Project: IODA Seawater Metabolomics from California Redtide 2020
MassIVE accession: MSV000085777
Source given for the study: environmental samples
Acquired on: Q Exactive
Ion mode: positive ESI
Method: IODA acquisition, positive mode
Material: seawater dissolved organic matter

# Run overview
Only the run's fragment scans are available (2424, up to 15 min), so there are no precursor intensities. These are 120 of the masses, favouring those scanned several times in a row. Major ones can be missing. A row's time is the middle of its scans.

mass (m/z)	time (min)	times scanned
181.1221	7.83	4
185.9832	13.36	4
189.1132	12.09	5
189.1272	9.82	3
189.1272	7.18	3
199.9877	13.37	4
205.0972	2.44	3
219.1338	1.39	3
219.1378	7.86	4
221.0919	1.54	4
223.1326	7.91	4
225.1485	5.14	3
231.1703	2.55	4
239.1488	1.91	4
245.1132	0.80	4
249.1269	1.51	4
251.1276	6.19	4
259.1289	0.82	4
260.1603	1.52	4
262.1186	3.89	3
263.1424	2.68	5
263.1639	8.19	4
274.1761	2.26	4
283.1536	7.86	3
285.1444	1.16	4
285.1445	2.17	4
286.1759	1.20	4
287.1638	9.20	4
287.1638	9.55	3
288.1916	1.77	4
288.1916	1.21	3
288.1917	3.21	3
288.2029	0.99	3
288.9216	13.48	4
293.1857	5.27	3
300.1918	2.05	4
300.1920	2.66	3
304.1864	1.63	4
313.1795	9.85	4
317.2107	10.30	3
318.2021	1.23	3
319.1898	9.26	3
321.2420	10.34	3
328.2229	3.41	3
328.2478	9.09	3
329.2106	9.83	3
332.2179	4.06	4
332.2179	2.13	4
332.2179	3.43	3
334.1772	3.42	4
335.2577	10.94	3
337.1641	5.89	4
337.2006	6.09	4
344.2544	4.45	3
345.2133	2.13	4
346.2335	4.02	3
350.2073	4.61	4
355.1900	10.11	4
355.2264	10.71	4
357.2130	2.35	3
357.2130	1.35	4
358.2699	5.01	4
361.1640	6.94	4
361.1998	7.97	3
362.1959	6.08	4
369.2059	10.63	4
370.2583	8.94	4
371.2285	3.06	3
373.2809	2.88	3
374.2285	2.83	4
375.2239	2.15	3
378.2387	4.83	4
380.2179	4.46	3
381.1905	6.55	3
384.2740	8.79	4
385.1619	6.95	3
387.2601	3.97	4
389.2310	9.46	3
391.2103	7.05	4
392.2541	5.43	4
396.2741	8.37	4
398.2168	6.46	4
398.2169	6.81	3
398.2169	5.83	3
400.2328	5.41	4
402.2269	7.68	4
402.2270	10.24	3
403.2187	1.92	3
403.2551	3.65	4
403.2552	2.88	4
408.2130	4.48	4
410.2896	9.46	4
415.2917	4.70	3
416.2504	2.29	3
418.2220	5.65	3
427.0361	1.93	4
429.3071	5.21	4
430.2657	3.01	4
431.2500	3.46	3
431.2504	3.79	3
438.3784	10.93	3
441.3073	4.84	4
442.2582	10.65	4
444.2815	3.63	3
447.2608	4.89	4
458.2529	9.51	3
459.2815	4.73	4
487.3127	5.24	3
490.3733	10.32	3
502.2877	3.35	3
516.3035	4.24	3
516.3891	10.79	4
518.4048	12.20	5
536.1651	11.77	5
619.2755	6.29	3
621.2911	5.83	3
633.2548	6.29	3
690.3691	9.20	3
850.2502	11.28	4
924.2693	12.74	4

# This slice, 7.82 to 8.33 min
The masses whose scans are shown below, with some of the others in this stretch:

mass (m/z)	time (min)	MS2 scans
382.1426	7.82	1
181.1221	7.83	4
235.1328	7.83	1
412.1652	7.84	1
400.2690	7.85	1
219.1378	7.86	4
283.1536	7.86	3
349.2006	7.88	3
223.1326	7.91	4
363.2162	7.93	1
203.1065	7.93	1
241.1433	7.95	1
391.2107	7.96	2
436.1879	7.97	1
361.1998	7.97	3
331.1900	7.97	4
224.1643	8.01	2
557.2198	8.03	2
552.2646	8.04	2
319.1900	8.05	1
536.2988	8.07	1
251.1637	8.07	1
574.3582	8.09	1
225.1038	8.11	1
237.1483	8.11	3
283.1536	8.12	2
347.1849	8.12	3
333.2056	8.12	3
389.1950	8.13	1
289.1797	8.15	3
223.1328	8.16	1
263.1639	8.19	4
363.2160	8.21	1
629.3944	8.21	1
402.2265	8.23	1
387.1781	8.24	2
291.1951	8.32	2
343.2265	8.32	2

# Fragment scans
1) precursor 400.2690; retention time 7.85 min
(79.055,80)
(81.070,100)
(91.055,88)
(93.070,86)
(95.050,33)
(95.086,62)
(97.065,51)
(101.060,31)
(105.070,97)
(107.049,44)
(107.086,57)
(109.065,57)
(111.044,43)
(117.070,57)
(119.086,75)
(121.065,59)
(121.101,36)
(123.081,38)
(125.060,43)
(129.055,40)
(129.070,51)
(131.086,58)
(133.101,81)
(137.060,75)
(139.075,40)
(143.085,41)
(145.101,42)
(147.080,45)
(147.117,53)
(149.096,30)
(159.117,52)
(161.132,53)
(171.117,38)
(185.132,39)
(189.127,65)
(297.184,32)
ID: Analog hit: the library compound | CC1CCC2(C)C(CC(O)C(O)C23CO3)C1(C)CCC1=CC(=O)OC1O | [M+NH4]+ | delta +16.0313 | +CH4. That gives C21H34O6 ([M+NH4]+). The link is tentative.
Peak assignments: 189.127: C13H17O+; 185.132: C14H17+; 171.117: C13H15+; 161.132: C12H17+; 159.117: C12H15+; 149.096: C10H13O+; 147.117: C11H15+; 143.085: C11H11+; 131.086: C10H11+; 123.081: C8H11O+; 121.101: C9H13+; 121.065: C8H9O+; 119.086: C9H11+; 117.070: C9H9+; 111.044: C6H7O2+; 109.065: C7H9O+; 107.086: C8H11+; 105.070: C8H9+; 97.065: C6H9O+; 95.086: C7H11+; 95.050: C6H7O+; 93.070: C7H9+; 91.055: C7H7+; 81.070: C6H9+; 79.055: C6H7+

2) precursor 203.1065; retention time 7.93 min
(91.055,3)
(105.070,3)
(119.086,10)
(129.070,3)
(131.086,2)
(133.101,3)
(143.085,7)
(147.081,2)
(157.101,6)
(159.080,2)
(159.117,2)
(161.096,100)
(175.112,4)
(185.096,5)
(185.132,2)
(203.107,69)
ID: The ion is C13H15O2+.
Peak assignments: 203.107: C13H15O2+ precursor; 185.096: C13H13O+; 161.096: C11H13O+; 157.101: C12H13+; 143.085: C11H11+; 119.086: C9H11+

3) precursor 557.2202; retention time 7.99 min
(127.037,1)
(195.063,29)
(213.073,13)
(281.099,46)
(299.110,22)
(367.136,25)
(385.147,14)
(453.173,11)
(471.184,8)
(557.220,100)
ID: Likely CC(O)CC(=O)OC(C)CC(=O)OC(C)CC(=O)OC(C)CC(=O)OC(C)CC(=O)OC(C)CC(=O)O (C24H38O13, [M+Na]+). Class: Carboxylic acids and derivatives.
Peak assignments: 557.220: C24H38NaO13+ precursor; 471.184: C20H32NaO11+; 453.173: C20H30NaO10+; 385.147: C16H26NaO9+; 367.136: C16H24NaO8+; 299.110: C12H20NaO7+; 281.099: C12H18NaO6+; 213.073: C8H14NaO5+; 195.063: C8H12NaO4+
Structure candidates for C24H38O13 [M+Na]+, most likely first: CC(O)CC(=O)OC(C)CC(=O)OC(C)CC(=O)OC(C)CC(=O)OC(C)CC(=O)OC(C)CC(=O)O (0.79); something else (0.21)

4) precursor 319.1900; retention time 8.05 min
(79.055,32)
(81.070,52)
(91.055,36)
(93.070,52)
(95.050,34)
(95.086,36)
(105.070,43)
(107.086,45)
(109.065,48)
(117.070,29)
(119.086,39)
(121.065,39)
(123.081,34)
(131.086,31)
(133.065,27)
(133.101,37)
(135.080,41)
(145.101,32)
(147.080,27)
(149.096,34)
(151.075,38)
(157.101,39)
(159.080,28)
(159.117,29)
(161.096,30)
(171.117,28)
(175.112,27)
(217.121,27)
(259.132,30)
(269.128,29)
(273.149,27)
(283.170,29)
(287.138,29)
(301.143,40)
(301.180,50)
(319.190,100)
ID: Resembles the [M+H-H2O]+ spectrum of FA 18:4+1O (CCC=CCC1C(=O)C=CC1CCCCCCCC(=O)O, m/z 275.2006); the precursor differs by +CO2. Ion formula C19H27O4+. The scaffold is a hypothesis.
Peak assignments: 319.190: C19H27O4+ precursor; 301.180: C19H25O3+; 283.170: C19H23O2+; 217.121: C14H17O2+; 171.117: C13H15+; 161.096: C11H13O+; 159.117: C12H15+; 157.101: C12H13+; 151.075: C9H11O2+; 149.096: C10H13O+; 135.080: C9H11O+; 133.065: C9H9O+; 131.086: C10H11+; 123.081: C8H11O+; 121.065: C8H9O+; 119.086: C9H11+; 117.070: C9H9+; 109.065: C7H9O+; 107.086: C8H11+; 105.070: C8H9+; 95.086: C7H11+; 95.050: C6H7O+; 93.070: C7H9+; 91.055: C7H7+; 81.070: C6H9+; 79.055: C6H7+

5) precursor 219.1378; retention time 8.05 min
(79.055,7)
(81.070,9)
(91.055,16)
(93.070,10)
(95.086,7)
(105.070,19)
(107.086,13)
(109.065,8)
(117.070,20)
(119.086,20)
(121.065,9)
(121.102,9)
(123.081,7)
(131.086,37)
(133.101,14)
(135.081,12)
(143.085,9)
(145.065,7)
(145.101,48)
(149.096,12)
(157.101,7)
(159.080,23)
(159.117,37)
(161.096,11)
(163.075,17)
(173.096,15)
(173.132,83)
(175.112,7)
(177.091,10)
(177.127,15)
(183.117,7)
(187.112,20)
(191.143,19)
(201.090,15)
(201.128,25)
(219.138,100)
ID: The ion is C14H19O2+.
Peak assignments: 219.138: C14H19O2+ precursor; 201.128: C14H17O+; 191.143: C13H19O+; 187.112: C13H15O+; 183.117: C14H15+; 177.127: C12H17O+; 177.091: C11H13O2+; 175.112: C12H15O+; 173.132: C13H17+; 173.096: C12H13O+; 163.075: C10H11O2+; 161.096: C11H13O+; 159.117: C12H15+; 159.080: C11H11O+; 157.101: C12H13+; 149.096: C10H13O+; 145.065: C10H9O+; 143.085: C11H11+; 135.081: C9H11O+; 131.086: C10H11+; 123.081: C8H11O+; 121.102: C9H13+; 121.065: C8H9O+; 119.086: C9H11+; 117.070: C9H9+; 109.065: C7H9O+; 107.086: C8H11+; 105.070: C8H9+; 95.086: C7H11+; 93.070: C7H9+; 91.055: C7H7+; 81.070: C6H9+; 79.055: C6H7+

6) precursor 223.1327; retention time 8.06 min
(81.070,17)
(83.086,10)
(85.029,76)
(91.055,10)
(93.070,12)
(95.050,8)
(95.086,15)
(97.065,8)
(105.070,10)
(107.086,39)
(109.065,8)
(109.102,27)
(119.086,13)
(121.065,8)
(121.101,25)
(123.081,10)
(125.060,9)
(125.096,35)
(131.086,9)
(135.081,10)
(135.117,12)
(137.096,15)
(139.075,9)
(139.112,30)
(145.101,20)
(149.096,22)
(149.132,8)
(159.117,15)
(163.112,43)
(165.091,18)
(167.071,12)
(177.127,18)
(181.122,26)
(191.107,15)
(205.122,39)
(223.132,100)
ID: The ion is C13H19O3+.
Peak assignments: 223.132: C13H19O3+ precursor; 205.122: C13H17O2+; 191.107: C12H15O2+; 181.122: C11H17O2+; 177.127: C12H17O+; 167.071: C9H11O3+; 165.091: C10H13O2+; 163.112: C11H15O+; 159.117: C12H15+; 149.132: C11H17+; 149.096: C10H13O+; 139.112: C9H15O+; 139.075: C8H11O2+; 137.096: C9H13O+; 135.117: C10H15+; 135.081: C9H11O+; 131.086: C10H11+; 125.096: C8H13O+; 125.060: C7H9O2+; 123.081: C8H11O+; 121.101: C9H13+; 121.065: C8H9O+; 119.086: C9H11+; 109.102: C8H13+; 109.065: C7H9O+; 107.086: C8H11+; 105.070: C8H9+; 97.065: C6H9O+; 95.086: C7H11+; 95.050: C6H7O+; 93.070: C7H9+; 91.055: C7H7+; 85.029: C4H5O2+; 83.086: C6H11+; 81.070: C6H9+

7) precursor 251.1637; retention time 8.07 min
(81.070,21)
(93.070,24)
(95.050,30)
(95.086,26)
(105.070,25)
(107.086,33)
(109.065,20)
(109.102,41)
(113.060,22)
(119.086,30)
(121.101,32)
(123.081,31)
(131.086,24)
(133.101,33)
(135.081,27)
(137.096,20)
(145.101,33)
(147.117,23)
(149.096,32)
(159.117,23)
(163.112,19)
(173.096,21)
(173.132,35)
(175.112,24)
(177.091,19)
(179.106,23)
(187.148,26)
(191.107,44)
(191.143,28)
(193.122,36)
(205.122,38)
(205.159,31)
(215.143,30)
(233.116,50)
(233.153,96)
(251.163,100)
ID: Likely formula C15H22O3 ([M+H]+, ion C15H23O3+).
Peak assignments: 251.163: C15H23O3+ precursor; 233.153: C15H21O2+; 215.143: C15H19O+; 205.159: C14H21O+; 205.122: C13H17O2+; 193.122: C12H17O2+; 191.143: C13H19O+; 191.107: C12H15O2+; 187.148: C14H19+; 179.106: C11H15O2+; 177.091: C11H13O2+; 175.112: C12H15O+; 173.132: C13H17+; 173.096: C12H13O+; 163.112: C11H15O+; 159.117: C12H15+; 149.096: C10H13O+; 147.117: C11H15+; 137.096: C9H13O+; 135.081: C9H11O+; 131.086: C10H11+; 123.081: C8H11O+; 121.101: C9H13+; 119.086: C9H11+; 113.060: C6H9O2+; 109.102: C8H13+; 109.065: C7H9O+; 107.086: C8H11+; 105.070: C8H9+; 95.086: C7H11+; 95.050: C6H7O+; 93.070: C7H9+; 81.070: C6H9+

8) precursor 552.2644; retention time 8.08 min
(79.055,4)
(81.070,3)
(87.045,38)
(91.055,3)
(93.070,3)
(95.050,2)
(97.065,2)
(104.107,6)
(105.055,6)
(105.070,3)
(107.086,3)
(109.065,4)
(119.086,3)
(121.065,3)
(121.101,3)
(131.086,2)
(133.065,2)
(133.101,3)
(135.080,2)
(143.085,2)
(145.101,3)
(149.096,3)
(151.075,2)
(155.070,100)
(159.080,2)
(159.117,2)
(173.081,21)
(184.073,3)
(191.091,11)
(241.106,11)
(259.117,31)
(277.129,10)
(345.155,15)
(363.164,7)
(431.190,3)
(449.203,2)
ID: Appears at about the same time as scan 3, and the two masses fit one molecule, C24H38O13, as [M+Na]+ there and [M+NH4]+ here. The ion is then C24H42NO13+.
Peak assignments: 363.164: C16H27O9+; 345.155: C16H25O8+; 277.129: C12H21O7+; 259.117: C12H19O6+; 241.106: C12H17O5+; 191.091: C8H15O5+; 173.081: C8H13O4+; 155.070: C8H11O3+; 105.055: C4H9O3+; 87.045: C4H7O2+

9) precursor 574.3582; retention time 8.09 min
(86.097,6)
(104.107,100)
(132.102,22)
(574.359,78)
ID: Formula C29H51NO10 ([M+H]+), rings plus double bonds: 5. No structure assigned.
Peak assignments: 574.359: C29H52NO10+ precursor; 132.102: C6H14NO2+; 104.107: C5H14NO+; 86.097: C5H12N+

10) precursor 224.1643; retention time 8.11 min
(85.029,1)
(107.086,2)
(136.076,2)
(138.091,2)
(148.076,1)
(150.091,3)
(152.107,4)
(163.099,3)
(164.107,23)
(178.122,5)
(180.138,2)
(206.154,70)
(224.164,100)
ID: Likely formula C13H21NO2 ([M+H]+, ion C13H22NO2+).
Peak assignments: 224.164: C13H22NO2+ precursor; 206.154: C13H20NO+; 164.107: C10H14NO+; 152.107: C9H14NO+; 150.091: C9H12NO+

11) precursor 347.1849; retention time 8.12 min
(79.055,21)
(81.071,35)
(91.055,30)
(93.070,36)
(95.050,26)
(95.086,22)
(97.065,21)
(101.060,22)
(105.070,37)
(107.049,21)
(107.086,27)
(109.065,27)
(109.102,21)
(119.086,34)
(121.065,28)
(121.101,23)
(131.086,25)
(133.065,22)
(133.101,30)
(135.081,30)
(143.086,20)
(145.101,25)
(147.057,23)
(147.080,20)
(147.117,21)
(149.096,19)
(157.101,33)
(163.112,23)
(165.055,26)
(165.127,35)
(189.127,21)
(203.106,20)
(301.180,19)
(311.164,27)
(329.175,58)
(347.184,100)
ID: The ion is C20H27O5+.
Peak assignments: 347.184: C20H27O5+ precursor; 329.175: C20H25O4+; 311.164: C20H23O3+; 301.180: C19H25O3+; 203.106: C13H15O2+; 189.127: C13H17O+; 165.127: C11H17O+; 165.055: C9H9O3+; 163.112: C11H15O+; 157.101: C12H13+; 149.096: C10H13O+; 147.117: C11H15+; 143.086: C11H11+; 135.081: C9H11O+; 133.065: C9H9O+; 131.086: C10H11+; 121.101: C9H13+; 121.065: C8H9O+; 119.086: C9H11+; 109.102: C8H13+; 109.065: C7H9O+; 107.086: C8H11+; 107.049: C7H7O+; 105.070: C8H9+; 101.060: C5H9O2+; 97.065: C6H9O+; 95.086: C7H11+; 95.050: C6H7O+; 93.070: C7H9+; 91.055: C7H7+; 81.071: C6H9+; 79.055: C6H7+

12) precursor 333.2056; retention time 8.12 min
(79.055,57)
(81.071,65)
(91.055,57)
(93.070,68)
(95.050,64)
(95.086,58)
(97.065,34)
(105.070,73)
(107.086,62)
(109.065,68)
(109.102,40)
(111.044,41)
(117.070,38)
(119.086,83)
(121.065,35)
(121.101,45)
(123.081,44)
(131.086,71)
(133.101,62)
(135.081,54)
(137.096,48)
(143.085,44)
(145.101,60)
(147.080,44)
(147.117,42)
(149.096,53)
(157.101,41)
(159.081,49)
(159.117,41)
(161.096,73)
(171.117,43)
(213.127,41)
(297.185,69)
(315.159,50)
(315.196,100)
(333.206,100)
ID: The ion is C20H29O4+.
Peak assignments: 333.206: C20H29O4+ precursor; 315.196: C20H27O3+; 297.185: C20H25O2+; 213.127: C15H17O+; 171.117: C13H15+; 161.096: C11H13O+; 159.117: C12H15+; 159.081: C11H11O+; 157.101: C12H13+; 149.096: C10H13O+; 147.117: C11H15+; 143.085: C11H11+; 137.096: C9H13O+; 135.081: C9H11O+; 131.086: C10H11+; 123.081: C8H11O+; 121.101: C9H13+; 121.065: C8H9O+; 119.086: C9H11+; 117.070: C9H9+; 111.044: C6H7O2+; 109.102: C8H13+; 109.065: C7H9O+; 107.086: C8H11+; 105.070: C8H9+; 97.065: C6H9O+; 95.086: C7H11+; 95.050: C6H7O+; 93.070: C7H9+; 91.055: C7H7+; 81.071: C6H9+; 79.055: C6H7+

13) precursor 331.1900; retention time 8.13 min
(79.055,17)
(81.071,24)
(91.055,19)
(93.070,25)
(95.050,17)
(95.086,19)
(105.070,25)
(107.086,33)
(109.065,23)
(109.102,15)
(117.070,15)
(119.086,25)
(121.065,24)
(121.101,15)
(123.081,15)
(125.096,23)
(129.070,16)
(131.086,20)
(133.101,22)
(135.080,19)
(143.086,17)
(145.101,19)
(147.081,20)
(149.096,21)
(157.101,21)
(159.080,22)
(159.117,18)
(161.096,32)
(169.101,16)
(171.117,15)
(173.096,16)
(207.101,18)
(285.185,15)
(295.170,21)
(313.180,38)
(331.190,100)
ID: The ion is C20H27O4+.
Peak assignments: 331.190: C20H27O4+ precursor; 313.180: C20H25O3+; 295.170: C20H23O2+; 285.185: C19H25O2+; 173.096: C12H13O+; 171.117: C13H15+; 169.101: C13H13+; 161.096: C11H13O+; 159.117: C12H15+; 159.080: C11H11O+; 157.101: C12H13+; 149.096: C10H13O+; 143.086: C11H11+; 135.080: C9H11O+; 131.086: C10H11+; 129.070: C10H9+; 125.096: C8H13O+; 123.081: C8H11O+; 121.101: C9H13+; 121.065: C8H9O+; 119.086: C9H11+; 117.070: C9H9+; 109.102: C8H13+; 109.065: C7H9O+; 107.086: C8H11+; 105.070: C8H9+; 95.086: C7H11+; 95.050: C6H7O+; 93.070: C7H9+; 91.055: C7H7+; 81.071: C6H9+; 79.055: C6H7+

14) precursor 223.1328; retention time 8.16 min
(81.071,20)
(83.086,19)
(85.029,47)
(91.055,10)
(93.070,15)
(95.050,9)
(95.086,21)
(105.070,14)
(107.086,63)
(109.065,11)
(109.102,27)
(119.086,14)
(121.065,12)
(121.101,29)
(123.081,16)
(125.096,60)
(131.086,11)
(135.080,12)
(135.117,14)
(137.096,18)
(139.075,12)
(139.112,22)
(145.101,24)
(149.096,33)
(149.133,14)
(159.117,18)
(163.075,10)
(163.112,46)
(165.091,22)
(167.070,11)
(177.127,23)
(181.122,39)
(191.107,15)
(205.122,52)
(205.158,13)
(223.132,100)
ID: The ion is C13H19O3+.
Peak assignments: 223.132: C13H19O3+ precursor; 205.122: C13H17O2+; 191.107: C12H15O2+; 181.122: C11H17O2+; 177.127: C12H17O+; 167.070: C9H11O3+; 165.091: C10H13O2+; 163.112: C11H15O+; 163.075: C10H11O2+; 159.117: C12H15+; 149.133: C11H17+; 149.096: C10H13O+; 139.112: C9H15O+; 139.075: C8H11O2+; 137.096: C9H13O+; 135.117: C10H15+; 135.080: C9H11O+; 131.086: C10H11+; 125.096: C8H13O+; 123.081: C8H11O+; 121.101: C9H13+; 121.065: C8H9O+; 119.086: C9H11+; 109.102: C8H13+; 109.065: C7H9O+; 107.086: C8H11+; 105.070: C8H9+; 95.086: C7H11+; 95.050: C6H7O+; 93.070: C7H9+; 91.055: C7H7+; 85.029: C4H5O2+; 83.086: C6H11+; 81.071: C6H9+

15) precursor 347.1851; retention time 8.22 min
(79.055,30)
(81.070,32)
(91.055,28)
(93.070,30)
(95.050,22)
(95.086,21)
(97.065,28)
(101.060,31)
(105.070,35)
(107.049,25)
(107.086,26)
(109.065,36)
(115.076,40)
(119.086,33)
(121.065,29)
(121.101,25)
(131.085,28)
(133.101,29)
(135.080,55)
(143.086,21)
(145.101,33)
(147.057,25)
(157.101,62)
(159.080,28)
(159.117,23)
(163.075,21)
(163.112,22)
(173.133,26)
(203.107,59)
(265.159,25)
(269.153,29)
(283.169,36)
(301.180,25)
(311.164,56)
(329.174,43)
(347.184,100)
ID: The ion is C20H27O5+.
Peak assignments: 347.184: C20H27O5+ precursor; 329.174: C20H25O4+; 311.164: C20H23O3+; 301.180: C19H25O3+; 283.169: C19H23O2+; 269.153: C18H21O2+; 265.159: C19H21O+; 203.107: C13H15O2+; 173.133: C13H17+; 163.112: C11H15O+; 163.075: C10H11O2+; 159.117: C12H15+; 159.080: C11H11O+; 157.101: C12H13+; 143.086: C11H11+; 135.080: C9H11O+; 131.085: C10H11+; 121.101: C9H13+; 121.065: C8H9O+; 119.086: C9H11+; 115.076: C6H11O2+; 109.065: C7H9O+; 107.086: C8H11+; 107.049: C7H7O+; 105.070: C8H9+; 101.060: C5H9O2+; 97.065: C6H9O+; 95.086: C7H11+; 95.050: C6H7O+; 93.070: C7H9+; 91.055: C7H7+; 81.070: C6H9+; 79.055: C6H7+

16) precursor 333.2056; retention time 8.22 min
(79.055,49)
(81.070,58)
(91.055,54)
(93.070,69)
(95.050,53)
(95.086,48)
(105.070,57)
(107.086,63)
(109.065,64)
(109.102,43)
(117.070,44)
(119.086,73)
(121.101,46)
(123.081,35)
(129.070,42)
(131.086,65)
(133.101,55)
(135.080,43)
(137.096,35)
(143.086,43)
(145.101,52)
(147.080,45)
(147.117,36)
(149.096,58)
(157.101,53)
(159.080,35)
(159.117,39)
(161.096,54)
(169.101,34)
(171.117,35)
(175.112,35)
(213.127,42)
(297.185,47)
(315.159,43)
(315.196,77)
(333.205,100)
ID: The ion is C20H29O4+.
Peak assignments: 333.205: C20H29O4+ precursor; 315.196: C20H27O3+; 297.185: C20H25O2+; 213.127: C15H17O+; 175.112: C12H15O+; 171.117: C13H15+; 169.101: C13H13+; 161.096: C11H13O+; 159.117: C12H15+; 159.080: C11H11O+; 157.101: C12H13+; 149.096: C10H13O+; 147.117: C11H15+; 143.086: C11H11+; 137.096: C9H13O+; 135.080: C9H11O+; 131.086: C10H11+; 129.070: C10H9+; 123.081: C8H11O+; 121.101: C9H13+; 119.086: C9H11+; 117.070: C9H9+; 109.102: C8H13+; 109.065: C7H9O+; 107.086: C8H11+; 105.070: C8H9+; 95.086: C7H11+; 95.050: C6H7O+; 93.070: C7H9+; 91.055: C7H7+; 81.070: C6H9+; 79.055: C6H7+

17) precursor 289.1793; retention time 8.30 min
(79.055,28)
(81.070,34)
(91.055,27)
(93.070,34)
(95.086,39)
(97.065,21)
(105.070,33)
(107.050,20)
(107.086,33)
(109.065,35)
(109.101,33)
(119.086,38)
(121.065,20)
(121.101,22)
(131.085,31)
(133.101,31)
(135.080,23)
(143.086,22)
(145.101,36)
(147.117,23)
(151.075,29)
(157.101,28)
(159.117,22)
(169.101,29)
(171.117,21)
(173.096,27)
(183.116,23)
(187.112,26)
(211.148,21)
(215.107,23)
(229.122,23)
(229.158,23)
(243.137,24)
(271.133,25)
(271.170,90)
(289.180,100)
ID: The ion is C18H25O3+.
Peak assignments: 289.180: C18H25O3+ precursor; 271.170: C18H23O2+; 243.137: C16H19O2+; 229.158: C16H21O+; 229.122: C15H17O2+; 215.107: C14H15O2+; 211.148: C16H19+; 187.112: C13H15O+; 183.116: C14H15+; 173.096: C12H13O+; 171.117: C13H15+; 169.101: C13H13+; 159.117: C12H15+; 157.101: C12H13+; 151.075: C9H11O2+; 147.117: C11H15+; 143.086: C11H11+; 135.080: C9H11O+; 131.085: C10H11+; 121.101: C9H13+; 121.065: C8H9O+; 119.086: C9H11+; 109.101: C8H13+; 109.065: C7H9O+; 107.086: C8H11+; 107.050: C7H7O+; 105.070: C8H9+; 97.065: C6H9O+; 95.086: C7H11+; 93.070: C7H9+; 91.055: C7H7+; 81.070: C6H9+; 79.055: C6H7+

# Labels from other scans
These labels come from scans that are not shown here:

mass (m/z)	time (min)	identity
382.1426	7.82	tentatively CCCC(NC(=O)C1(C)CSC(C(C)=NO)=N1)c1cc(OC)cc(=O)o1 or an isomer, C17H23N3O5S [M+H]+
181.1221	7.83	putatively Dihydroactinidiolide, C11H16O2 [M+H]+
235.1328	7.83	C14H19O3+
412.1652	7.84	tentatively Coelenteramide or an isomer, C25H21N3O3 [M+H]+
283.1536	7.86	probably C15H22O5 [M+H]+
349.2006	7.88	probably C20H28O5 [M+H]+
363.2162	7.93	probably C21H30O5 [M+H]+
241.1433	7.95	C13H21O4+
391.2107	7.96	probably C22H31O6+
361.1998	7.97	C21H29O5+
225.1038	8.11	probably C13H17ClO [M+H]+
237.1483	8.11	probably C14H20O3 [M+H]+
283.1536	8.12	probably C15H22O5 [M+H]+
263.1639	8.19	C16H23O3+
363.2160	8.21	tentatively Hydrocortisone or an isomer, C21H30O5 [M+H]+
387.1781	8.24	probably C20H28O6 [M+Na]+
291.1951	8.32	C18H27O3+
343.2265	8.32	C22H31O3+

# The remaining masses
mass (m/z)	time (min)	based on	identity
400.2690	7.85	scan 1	probably C21H34O6 [M+NH4]+
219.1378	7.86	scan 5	C14H19O2+
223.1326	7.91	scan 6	C13H19O3+
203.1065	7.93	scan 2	C13H15O2+
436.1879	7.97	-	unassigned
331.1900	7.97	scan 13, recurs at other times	C20H27O4+ (perhaps background, or a peak's tail)
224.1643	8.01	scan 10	probably C13H21NO2 [M+H]+
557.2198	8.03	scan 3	likely CC(O)CC(=O)OC(C)CC(=O)OC(C)CC(=O)OC(C)CC(=O)OC(C)CC(=O)OC(C)CC(=O)O, C24H38O13 [M+Na]+, usually a lab contaminant
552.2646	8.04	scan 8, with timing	probably [M+NH4]+ of the molecule that gives 557.2198 (C24H38O13), usually a lab contaminant
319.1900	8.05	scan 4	C19H27O4+
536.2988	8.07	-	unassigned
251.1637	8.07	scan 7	probably C15H22O3 [M+H]+
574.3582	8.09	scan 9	probably C29H51NO10 [M+H]+
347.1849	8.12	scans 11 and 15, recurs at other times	C20H27O5+ (perhaps background, or a peak's tail)
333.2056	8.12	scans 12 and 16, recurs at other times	C20H29O4+ (perhaps background, or a peak's tail)
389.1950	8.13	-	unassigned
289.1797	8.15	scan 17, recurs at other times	C18H25O3+ (perhaps background, or a peak's tail)
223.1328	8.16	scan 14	C13H19O3+
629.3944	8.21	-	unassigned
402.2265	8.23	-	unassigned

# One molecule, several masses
- At 8.03 min, 2 masses probably come from one molecule, likely CC(O)CC(=O)OC(C)CC(=O)OC(C)CC(=O)OC(C)CC(=O)OC(C)CC(=O)OC(C)CC(=O)O (C24H38O13), usually a lab contaminant: 557.2198 [M+Na]+ and 552.2646 [M+NH4]+.